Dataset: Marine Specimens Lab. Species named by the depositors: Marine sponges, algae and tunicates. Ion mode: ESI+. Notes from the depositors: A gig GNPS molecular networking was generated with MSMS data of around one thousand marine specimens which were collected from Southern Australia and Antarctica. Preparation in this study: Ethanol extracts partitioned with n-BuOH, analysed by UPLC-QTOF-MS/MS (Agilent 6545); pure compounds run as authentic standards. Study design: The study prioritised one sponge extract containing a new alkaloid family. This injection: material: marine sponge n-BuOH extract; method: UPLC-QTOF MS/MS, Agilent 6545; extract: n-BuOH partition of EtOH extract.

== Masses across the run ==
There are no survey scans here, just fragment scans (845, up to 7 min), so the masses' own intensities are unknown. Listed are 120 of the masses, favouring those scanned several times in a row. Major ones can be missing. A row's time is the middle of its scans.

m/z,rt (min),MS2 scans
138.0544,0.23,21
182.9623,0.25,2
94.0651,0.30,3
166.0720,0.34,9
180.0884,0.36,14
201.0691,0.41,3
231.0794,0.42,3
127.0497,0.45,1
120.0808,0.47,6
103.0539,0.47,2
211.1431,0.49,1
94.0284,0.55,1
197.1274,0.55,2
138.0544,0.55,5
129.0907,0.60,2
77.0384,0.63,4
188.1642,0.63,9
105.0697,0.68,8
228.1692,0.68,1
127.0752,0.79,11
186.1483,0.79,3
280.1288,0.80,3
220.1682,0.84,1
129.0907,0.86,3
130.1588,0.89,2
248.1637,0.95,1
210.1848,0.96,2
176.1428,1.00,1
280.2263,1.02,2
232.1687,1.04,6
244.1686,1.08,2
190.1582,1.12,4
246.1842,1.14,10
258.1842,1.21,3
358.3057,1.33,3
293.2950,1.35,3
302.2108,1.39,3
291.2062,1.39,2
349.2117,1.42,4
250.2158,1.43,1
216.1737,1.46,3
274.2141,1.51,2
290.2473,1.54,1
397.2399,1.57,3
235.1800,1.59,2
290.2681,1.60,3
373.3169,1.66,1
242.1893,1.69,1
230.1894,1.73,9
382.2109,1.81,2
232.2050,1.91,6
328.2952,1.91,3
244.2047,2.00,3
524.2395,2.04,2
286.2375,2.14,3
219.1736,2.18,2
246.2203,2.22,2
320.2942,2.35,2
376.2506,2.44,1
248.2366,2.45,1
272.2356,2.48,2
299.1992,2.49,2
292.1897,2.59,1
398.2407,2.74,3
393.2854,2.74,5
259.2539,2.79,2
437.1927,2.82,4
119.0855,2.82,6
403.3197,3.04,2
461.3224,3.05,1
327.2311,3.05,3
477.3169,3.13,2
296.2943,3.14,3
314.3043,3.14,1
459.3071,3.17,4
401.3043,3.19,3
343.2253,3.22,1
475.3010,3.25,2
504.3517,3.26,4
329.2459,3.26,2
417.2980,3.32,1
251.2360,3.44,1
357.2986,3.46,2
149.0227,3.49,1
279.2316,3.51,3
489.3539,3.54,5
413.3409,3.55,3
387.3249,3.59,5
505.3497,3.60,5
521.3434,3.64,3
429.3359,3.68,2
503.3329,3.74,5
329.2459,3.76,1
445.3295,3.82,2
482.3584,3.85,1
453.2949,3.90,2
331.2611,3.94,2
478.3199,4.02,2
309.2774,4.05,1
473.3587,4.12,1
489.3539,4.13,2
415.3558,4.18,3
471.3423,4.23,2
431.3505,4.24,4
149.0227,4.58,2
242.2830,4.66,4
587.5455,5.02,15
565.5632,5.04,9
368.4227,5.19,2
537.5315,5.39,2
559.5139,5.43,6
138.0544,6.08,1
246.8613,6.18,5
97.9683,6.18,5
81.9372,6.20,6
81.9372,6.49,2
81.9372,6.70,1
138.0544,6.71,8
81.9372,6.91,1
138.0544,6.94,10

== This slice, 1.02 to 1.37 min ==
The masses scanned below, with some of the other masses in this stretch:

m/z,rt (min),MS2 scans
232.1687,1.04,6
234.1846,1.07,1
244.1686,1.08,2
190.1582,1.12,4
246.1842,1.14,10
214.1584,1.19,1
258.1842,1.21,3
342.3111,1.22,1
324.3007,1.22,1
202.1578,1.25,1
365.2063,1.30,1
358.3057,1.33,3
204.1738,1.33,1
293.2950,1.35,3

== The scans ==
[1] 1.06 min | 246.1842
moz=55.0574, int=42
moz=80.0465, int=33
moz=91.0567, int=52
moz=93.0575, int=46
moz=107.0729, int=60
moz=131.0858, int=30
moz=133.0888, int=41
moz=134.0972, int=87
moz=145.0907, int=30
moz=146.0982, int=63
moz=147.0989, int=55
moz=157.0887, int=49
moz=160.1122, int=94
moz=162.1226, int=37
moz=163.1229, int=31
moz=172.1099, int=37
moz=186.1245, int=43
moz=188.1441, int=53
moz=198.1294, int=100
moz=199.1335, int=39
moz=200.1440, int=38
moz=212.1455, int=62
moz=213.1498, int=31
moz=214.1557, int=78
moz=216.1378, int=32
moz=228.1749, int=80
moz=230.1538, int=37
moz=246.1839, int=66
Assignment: The ion is C16H24NO+.

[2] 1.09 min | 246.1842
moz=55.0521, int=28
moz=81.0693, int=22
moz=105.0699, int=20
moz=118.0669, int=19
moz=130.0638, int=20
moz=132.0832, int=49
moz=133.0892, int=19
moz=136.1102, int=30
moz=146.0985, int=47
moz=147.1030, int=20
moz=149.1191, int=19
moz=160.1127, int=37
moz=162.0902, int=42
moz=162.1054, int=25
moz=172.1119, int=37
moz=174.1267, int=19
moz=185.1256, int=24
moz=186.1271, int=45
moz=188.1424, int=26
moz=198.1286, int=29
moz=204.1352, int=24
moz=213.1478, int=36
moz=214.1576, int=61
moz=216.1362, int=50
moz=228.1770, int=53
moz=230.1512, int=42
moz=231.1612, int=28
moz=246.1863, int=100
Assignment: The ion is C16H24NO+.

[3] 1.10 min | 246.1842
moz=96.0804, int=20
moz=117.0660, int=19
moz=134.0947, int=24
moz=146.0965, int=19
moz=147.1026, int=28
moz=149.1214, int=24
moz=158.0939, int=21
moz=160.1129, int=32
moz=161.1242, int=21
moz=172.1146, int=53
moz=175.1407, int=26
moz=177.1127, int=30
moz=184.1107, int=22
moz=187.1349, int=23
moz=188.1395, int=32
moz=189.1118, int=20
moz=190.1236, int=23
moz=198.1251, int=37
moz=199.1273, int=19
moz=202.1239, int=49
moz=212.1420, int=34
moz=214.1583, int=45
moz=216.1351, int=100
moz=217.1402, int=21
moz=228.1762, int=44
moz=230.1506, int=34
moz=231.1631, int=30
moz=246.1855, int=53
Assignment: C16H24NO+; most likely C16H23NO as [M+H]+. No structure assigned. Much of the strong signal is not assigned to this ion.

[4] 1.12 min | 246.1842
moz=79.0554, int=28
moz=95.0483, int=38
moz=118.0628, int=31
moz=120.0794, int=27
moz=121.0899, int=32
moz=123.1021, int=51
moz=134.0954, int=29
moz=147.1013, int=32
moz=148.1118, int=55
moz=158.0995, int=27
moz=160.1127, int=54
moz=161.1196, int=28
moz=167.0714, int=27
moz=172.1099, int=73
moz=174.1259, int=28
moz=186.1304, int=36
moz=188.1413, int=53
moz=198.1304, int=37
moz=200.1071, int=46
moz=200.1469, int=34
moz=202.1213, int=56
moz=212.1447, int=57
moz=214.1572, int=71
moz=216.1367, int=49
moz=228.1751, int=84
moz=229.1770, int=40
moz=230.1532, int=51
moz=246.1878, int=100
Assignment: Neutral losses: H2O to 228.1751, CH4O to 214.1572. Small ions: 160.1127 C11H14N+, 79.0554 C6H7+. No confident formula. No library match.

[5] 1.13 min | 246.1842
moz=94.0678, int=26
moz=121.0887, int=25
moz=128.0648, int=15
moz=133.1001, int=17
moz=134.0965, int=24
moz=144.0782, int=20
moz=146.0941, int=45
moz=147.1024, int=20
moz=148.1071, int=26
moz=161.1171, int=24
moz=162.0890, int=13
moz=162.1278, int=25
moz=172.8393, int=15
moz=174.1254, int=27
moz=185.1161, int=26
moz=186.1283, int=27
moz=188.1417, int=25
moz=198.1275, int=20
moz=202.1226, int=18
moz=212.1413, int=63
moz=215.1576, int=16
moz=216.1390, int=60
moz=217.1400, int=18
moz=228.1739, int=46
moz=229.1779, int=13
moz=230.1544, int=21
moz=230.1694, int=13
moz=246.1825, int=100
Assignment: C16H24NO+; most likely C16H23NO as [M+H]+. No structure assigned.

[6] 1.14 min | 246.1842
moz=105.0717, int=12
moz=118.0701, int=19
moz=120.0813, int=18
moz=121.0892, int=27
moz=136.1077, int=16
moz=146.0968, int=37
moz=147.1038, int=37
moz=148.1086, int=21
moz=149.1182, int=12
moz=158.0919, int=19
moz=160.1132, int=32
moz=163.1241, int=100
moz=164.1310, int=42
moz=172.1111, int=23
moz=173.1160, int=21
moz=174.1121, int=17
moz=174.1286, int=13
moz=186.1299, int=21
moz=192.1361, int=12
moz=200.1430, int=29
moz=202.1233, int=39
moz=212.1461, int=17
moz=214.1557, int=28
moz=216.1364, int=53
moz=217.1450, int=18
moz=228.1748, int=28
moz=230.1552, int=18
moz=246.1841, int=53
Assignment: C16H24NO+; most likely C16H23NO as [M+H]+. No structure assigned.

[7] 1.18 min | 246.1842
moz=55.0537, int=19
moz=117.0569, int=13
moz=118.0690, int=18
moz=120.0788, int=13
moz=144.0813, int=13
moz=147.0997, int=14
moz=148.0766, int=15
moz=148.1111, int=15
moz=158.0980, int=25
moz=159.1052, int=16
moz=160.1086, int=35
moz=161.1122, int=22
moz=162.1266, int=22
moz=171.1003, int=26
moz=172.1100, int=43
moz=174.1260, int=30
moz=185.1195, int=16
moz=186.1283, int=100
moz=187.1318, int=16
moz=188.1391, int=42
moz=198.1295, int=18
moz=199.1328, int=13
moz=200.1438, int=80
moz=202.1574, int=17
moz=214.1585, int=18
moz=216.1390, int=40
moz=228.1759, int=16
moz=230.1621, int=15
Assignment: C16H24NO+; most likely C16H23NO as [M+H]+. No structure assigned. Estimated probability 0.80.
Assigned peaks: 228.1759 = C16H22N+ loss of H2O | 216.1390 = C14H18NO+ loss of C2H6 | 214.1585 = C15H20N+ loss of CH4O | 202.1574 = C14H20N+ loss of C2H4O | 200.1438 = C14H18N+ loss of C2H6O | 186.1283 = C13H16N+ loss of C3H8O | 174.1260 = C12H16N+ loss of C4H8O | 162.1266 = C11H16N+ loss of C5H8O | 148.1111 = C10H14N+ loss of C6H10O | 148.0766 = C9H10NO+ loss of C7H14 | 144.0813 = C10H10N+ | 55.0537 = C4H7+

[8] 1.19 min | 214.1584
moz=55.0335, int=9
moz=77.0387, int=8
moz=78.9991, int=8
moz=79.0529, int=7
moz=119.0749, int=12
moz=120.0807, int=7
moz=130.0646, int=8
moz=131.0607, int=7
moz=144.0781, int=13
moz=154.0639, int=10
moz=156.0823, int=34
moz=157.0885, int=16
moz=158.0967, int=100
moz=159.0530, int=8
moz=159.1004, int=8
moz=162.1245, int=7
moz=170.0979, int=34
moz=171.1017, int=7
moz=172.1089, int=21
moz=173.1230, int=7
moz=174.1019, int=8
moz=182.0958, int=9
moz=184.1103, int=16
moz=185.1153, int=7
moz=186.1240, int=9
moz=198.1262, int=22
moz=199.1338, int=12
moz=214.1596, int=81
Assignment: The ion is C15H20N+. Estimated probability 0.95.
Assigned peaks: 214.1596 = C15H20N+ precursor | 198.1262 = C14H16N+ loss of CH4 | 184.1103 = C13H14N+ loss of C2H6 | 158.0967 = C11H12N+ loss of C4H8 | 130.0646 = C9H8N+ loss of C6H12 | 120.0807 = C8H10N+ loss of C7H10 | 79.0529 = C6H7+ | 77.0387 = C6H5+
Chance of each structure for C15H19N [M+H]+: Herbindole A, Cc1c2c(c3[nH]ccc3c1C)C(C)CC2C: 0.06 | 2-(1,7,7-trimethyl-2-bicyclo[2.2.1]hept-2-enyl)pyridine, CC12CCC(C=C1c1ccccn1)C2(C)C: 0.06 | Cc1ccc2c(n1)CC1C=CC2(C)C1(C)C (in silico): 0.03 | none of these: 0.85

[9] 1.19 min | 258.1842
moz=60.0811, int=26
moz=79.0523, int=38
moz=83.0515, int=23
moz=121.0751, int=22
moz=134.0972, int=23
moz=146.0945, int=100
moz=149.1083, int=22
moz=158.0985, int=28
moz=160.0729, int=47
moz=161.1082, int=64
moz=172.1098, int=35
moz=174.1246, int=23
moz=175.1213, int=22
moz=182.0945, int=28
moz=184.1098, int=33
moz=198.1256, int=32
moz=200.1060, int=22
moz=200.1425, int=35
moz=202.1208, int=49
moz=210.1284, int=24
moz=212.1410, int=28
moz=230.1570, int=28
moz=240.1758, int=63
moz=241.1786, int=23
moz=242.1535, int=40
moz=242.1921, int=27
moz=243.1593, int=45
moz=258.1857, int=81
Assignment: C17H24NO+; most likely C17H23NO as [M+H]+. No structure assigned. Much of the strong signal is not assigned to this ion.

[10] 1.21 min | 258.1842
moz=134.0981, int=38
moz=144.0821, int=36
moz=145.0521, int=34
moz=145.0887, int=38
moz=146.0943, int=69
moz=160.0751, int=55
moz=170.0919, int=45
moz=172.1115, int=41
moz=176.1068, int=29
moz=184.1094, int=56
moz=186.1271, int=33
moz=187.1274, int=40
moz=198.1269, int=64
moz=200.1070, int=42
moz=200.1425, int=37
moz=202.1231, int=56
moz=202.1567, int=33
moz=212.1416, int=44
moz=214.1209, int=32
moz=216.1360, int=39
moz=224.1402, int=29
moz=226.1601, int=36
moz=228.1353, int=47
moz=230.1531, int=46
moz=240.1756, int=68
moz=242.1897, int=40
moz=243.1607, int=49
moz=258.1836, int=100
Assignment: Ion formula probably C17H24NO+. Estimated probability 0.67.
Assigned peaks: 258.1836 = C17H24NO+ precursor | 240.1756 = C17H22N+ loss of H2O | 230.1531 = C15H20NO+ loss of C2H4 | 226.1601 = C16H20N+ loss of CH4O | 216.1360 = C14H18NO+ loss of C3H6 | 214.1209 = C14H16NO+ loss of C3H8 | 212.1416 = C15H18N+ loss of C2H6O | 202.1231 = C13H16NO+ loss of C4H8 | 200.1425 = C14H18N+ loss of C3H6O | 200.1070 = C13H14NO+ loss of C4H10 | 198.1269 = C14H16N+ loss of C3H8O | 186.1271 = C13H16N+ loss of C4H8O | 176.1068 = C11H14NO+ loss of C6H10 | 172.1115 = C12H14N+ loss of C5H10O | 160.0751 = C10H10NO+ loss of C7H14 | 144.0821 = C10H10N+
Chance of each structure for C17H23NO [M+H]+: 9-butyl-2,3,5,6,7,8-hexahydro-1H-acridin-4-one, CCCCc1c2c(nc3c1CCCC3=O)CCCC2: 0.19 | 5,5,8,8-tetramethyl-2,3,6,7-tetrahydro-1H-acridin-4-one, CC1(C)CCC(C)(C)c2nc3c(cc21)CCCC3=O: 0.06 | CC1(C)CCN2CCC(C)(C)c3cc(C=O)cc1c32: 0.05 | none of these: 0.70

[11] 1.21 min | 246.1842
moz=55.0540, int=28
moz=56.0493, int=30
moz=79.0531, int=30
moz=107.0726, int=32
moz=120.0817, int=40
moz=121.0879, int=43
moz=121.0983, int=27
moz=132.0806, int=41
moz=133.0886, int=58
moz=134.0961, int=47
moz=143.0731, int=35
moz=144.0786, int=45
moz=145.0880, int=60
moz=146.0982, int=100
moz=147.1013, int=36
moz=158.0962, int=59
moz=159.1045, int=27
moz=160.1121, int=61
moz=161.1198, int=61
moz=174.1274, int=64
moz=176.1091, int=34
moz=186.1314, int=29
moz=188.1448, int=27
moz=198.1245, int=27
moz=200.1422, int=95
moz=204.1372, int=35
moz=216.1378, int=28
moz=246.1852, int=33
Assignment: Ion formula probably C16H24NO+. Estimated probability 0.63.
Assigned peaks: 246.1852 = C16H24NO+ precursor | 216.1378 = C14H18NO+ loss of C2H6 | 204.1372 = C13H18NO+ loss of C3H6 | 200.1422 = C14H18N+ loss of C2H6O | 188.1448 = C13H18N+ loss of C3H6O | 174.1274 = C12H16N+ loss of C4H8O | 160.1121 = C11H14N+ loss of C5H10O | 158.0962 = C11H12N+ loss of C5H12O | 134.0961 = C9H12N+ | 132.0806 = C9H10N+ | 120.0817 = C8H10N+ | 79.0531 = C6H7+ | 56.0493 = C3H6N+ | 55.0540 = C4H7+

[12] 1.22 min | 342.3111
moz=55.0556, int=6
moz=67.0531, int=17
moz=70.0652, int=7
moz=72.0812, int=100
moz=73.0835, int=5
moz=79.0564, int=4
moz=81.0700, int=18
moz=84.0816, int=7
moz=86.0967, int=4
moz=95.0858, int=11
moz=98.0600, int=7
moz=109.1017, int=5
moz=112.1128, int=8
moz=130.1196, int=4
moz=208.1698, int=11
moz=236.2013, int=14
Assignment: Small ions: 112.1128 C7H14N+, 95.0858 C7H11+, 84.0816 C5H10N+, 81.0700 C6H9+, 72.0812 C4H10N+, 70.0652 C4H8N+, 55.0556 C4H7+. Tentative formulas, best first: C19H40N3O2+, score 0.34. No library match.

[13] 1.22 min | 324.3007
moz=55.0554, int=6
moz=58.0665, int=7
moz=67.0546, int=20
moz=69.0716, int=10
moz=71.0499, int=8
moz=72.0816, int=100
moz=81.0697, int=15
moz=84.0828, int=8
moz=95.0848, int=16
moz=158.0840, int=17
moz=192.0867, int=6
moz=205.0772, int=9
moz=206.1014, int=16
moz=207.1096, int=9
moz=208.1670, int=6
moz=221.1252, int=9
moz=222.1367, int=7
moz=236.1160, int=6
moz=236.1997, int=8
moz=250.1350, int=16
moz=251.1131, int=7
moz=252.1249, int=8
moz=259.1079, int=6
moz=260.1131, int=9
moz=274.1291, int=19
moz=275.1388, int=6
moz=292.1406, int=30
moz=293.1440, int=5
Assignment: Small ions: 81.0697 C6H9+, 72.0816 C4H10N+, 67.0546 C5H7+, 58.0665 C3H8N+, 55.0554 C4H7+. Tentative formulas, best first: C19H38N3O+, score 0.12. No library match.

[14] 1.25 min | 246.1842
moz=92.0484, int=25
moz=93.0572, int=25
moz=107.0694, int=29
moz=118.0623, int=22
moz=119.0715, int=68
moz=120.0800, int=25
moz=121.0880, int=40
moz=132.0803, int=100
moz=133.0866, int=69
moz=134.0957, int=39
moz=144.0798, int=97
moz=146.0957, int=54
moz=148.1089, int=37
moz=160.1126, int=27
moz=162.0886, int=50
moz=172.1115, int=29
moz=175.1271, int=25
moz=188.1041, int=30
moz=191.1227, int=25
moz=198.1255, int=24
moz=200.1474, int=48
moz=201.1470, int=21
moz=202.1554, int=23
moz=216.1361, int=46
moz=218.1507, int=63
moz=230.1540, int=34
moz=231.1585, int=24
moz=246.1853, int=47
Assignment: Ion formula probably C16H24NO+. Much of the strong signal is not assigned to this ion.

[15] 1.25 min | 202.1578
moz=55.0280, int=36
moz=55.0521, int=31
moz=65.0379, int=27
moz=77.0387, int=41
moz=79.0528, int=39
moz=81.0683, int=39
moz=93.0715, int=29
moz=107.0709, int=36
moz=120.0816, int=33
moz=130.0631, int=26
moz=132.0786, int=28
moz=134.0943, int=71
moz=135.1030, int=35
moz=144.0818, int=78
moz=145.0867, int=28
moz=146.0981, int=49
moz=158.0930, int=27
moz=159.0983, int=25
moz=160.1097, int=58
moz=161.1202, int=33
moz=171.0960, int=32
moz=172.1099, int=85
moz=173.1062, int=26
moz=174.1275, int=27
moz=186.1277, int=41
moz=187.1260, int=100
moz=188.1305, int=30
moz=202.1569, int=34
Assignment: Ion formula probably C14H20N+. Much of the strong signal is not assigned to this ion.

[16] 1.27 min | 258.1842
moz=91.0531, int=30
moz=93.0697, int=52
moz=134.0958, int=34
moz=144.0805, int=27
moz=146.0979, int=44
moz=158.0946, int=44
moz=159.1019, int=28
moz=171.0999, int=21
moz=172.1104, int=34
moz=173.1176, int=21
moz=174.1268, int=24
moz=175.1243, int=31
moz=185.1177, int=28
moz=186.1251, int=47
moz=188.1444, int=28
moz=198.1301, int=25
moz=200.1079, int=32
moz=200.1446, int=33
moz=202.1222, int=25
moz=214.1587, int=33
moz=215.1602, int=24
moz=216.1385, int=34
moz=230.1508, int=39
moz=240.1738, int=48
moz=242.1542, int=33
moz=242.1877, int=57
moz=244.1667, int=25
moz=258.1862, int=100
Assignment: Ion formula probably C17H24NO+. Estimated probability 0.82.
Assigned peaks: 258.1862 = C17H24NO+ precursor | 242.1542 = C16H20NO+ loss of CH4 | 240.1738 = C17H22N+ loss of H2O | 216.1385 = C14H18NO+ loss of C3H6 | 214.1587 = C15H20N+ loss of C2H4O | 202.1222 = C13H16NO+ loss of C4H8 | 200.1446 = C14H18N+ loss of C3H6O | 200.1079 = C13H14NO+ loss of C4H10 | 188.1444 = C13H18N+ loss of C4H6O | 174.1268 = C12H16N+ loss of C5H8O | 172.1104 = C12H14N+ loss of C5H10O | 144.0805 = C10H10N+ | 134.0958 = C9H12N+ | 93.0697 = C7H9+ | 91.0531 = C7H7+
Chance of each structure for C17H23NO [M+H]+: 9-butyl-2,3,5,6,7,8-hexahydro-1H-acridin-4-one, CCCCc1c2c(nc3c1CCCC3=O)CCCC2: 0.10 | none of these: 0.90

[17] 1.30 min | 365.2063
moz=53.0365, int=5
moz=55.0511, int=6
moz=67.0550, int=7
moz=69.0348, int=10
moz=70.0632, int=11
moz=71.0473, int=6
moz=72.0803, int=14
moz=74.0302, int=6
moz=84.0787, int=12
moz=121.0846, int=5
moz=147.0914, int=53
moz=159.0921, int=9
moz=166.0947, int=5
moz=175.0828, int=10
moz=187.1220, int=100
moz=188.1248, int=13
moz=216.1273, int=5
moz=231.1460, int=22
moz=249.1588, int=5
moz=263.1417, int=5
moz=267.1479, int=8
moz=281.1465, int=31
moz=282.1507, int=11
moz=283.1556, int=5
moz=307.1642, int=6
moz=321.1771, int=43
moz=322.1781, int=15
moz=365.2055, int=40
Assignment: Small ions: 72.0803 C4H10N+, 69.0348 C4H5O+, 67.0550 C5H7+. No confident formula. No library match.

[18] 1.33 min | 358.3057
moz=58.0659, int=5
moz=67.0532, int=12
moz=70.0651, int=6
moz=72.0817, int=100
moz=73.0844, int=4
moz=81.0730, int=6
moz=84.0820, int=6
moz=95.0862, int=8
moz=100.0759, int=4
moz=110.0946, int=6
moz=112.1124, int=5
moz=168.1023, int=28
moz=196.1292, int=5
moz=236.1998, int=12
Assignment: Small ions: 112.1124 C7H14N+, 95.0862 C7H11+, 84.0820 C5H10N+, 72.0817 C4H10N+, 70.0651 C4H8N+. Tentative formulas, best first: C19H40N3O3+, score 0.30. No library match.

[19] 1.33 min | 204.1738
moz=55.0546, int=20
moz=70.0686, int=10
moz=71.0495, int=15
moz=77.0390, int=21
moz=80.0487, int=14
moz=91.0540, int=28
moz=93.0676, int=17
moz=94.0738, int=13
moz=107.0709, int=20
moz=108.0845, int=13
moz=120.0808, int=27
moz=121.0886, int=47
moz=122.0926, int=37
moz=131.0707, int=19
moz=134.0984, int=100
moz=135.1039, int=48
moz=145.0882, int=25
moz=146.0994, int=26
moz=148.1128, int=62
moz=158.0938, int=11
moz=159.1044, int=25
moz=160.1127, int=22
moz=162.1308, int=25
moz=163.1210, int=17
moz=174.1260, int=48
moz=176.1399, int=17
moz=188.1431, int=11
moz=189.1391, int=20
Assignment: Ion formula probably C14H22N+.

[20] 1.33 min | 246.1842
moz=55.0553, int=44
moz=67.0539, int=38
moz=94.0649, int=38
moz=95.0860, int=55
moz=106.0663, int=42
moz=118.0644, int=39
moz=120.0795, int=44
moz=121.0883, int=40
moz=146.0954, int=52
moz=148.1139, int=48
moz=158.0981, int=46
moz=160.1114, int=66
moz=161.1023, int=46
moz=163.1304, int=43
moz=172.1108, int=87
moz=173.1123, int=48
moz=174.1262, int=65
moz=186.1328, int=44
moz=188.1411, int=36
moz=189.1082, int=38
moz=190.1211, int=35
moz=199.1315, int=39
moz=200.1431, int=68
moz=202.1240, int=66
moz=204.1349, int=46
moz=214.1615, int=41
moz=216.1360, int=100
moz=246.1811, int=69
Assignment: Neutral losses: C2H6O to 200.1431, C4H8 to 190.1211. Small ions: 95.0860 C7H11+, 55.0553 C4H7+. No confident formula. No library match.

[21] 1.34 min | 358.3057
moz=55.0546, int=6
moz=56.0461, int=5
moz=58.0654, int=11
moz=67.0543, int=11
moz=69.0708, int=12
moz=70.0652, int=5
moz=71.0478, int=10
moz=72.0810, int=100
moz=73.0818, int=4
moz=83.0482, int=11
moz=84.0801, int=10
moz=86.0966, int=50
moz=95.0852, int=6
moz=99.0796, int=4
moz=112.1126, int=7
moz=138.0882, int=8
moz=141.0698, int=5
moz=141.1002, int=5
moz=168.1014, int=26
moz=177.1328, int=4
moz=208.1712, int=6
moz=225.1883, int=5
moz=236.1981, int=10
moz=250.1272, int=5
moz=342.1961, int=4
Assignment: Small ions: 112.1126 C7H14N+, 86.0966 C5H12N+, 84.0801 C5H10N+, 72.0810 C4H10N+, 69.0708 C5H9+, 67.0543 C5H7+, 58.0654 C3H8N+, 55.0546 C4H7+. Tentative formulas, best first: C19H40N3O3+, score 0.31. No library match.

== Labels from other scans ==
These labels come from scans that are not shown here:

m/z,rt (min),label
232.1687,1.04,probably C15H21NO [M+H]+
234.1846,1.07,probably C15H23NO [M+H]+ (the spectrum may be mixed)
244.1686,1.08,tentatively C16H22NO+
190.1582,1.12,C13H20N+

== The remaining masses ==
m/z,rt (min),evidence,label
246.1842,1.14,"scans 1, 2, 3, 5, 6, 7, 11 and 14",probably C16H23NO [M+H]+ (the spectrum may be mixed)
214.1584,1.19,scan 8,C15H20N+
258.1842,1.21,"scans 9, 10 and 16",probably C17H23NO [M+H]+ (the spectrum may be mixed)
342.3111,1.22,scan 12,not assigned
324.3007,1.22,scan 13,not assigned
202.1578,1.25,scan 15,tentatively C14H20N+ (the spectrum may be mixed)
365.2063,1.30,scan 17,not assigned
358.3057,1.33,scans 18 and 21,not assigned
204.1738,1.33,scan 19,tentatively C14H22N+
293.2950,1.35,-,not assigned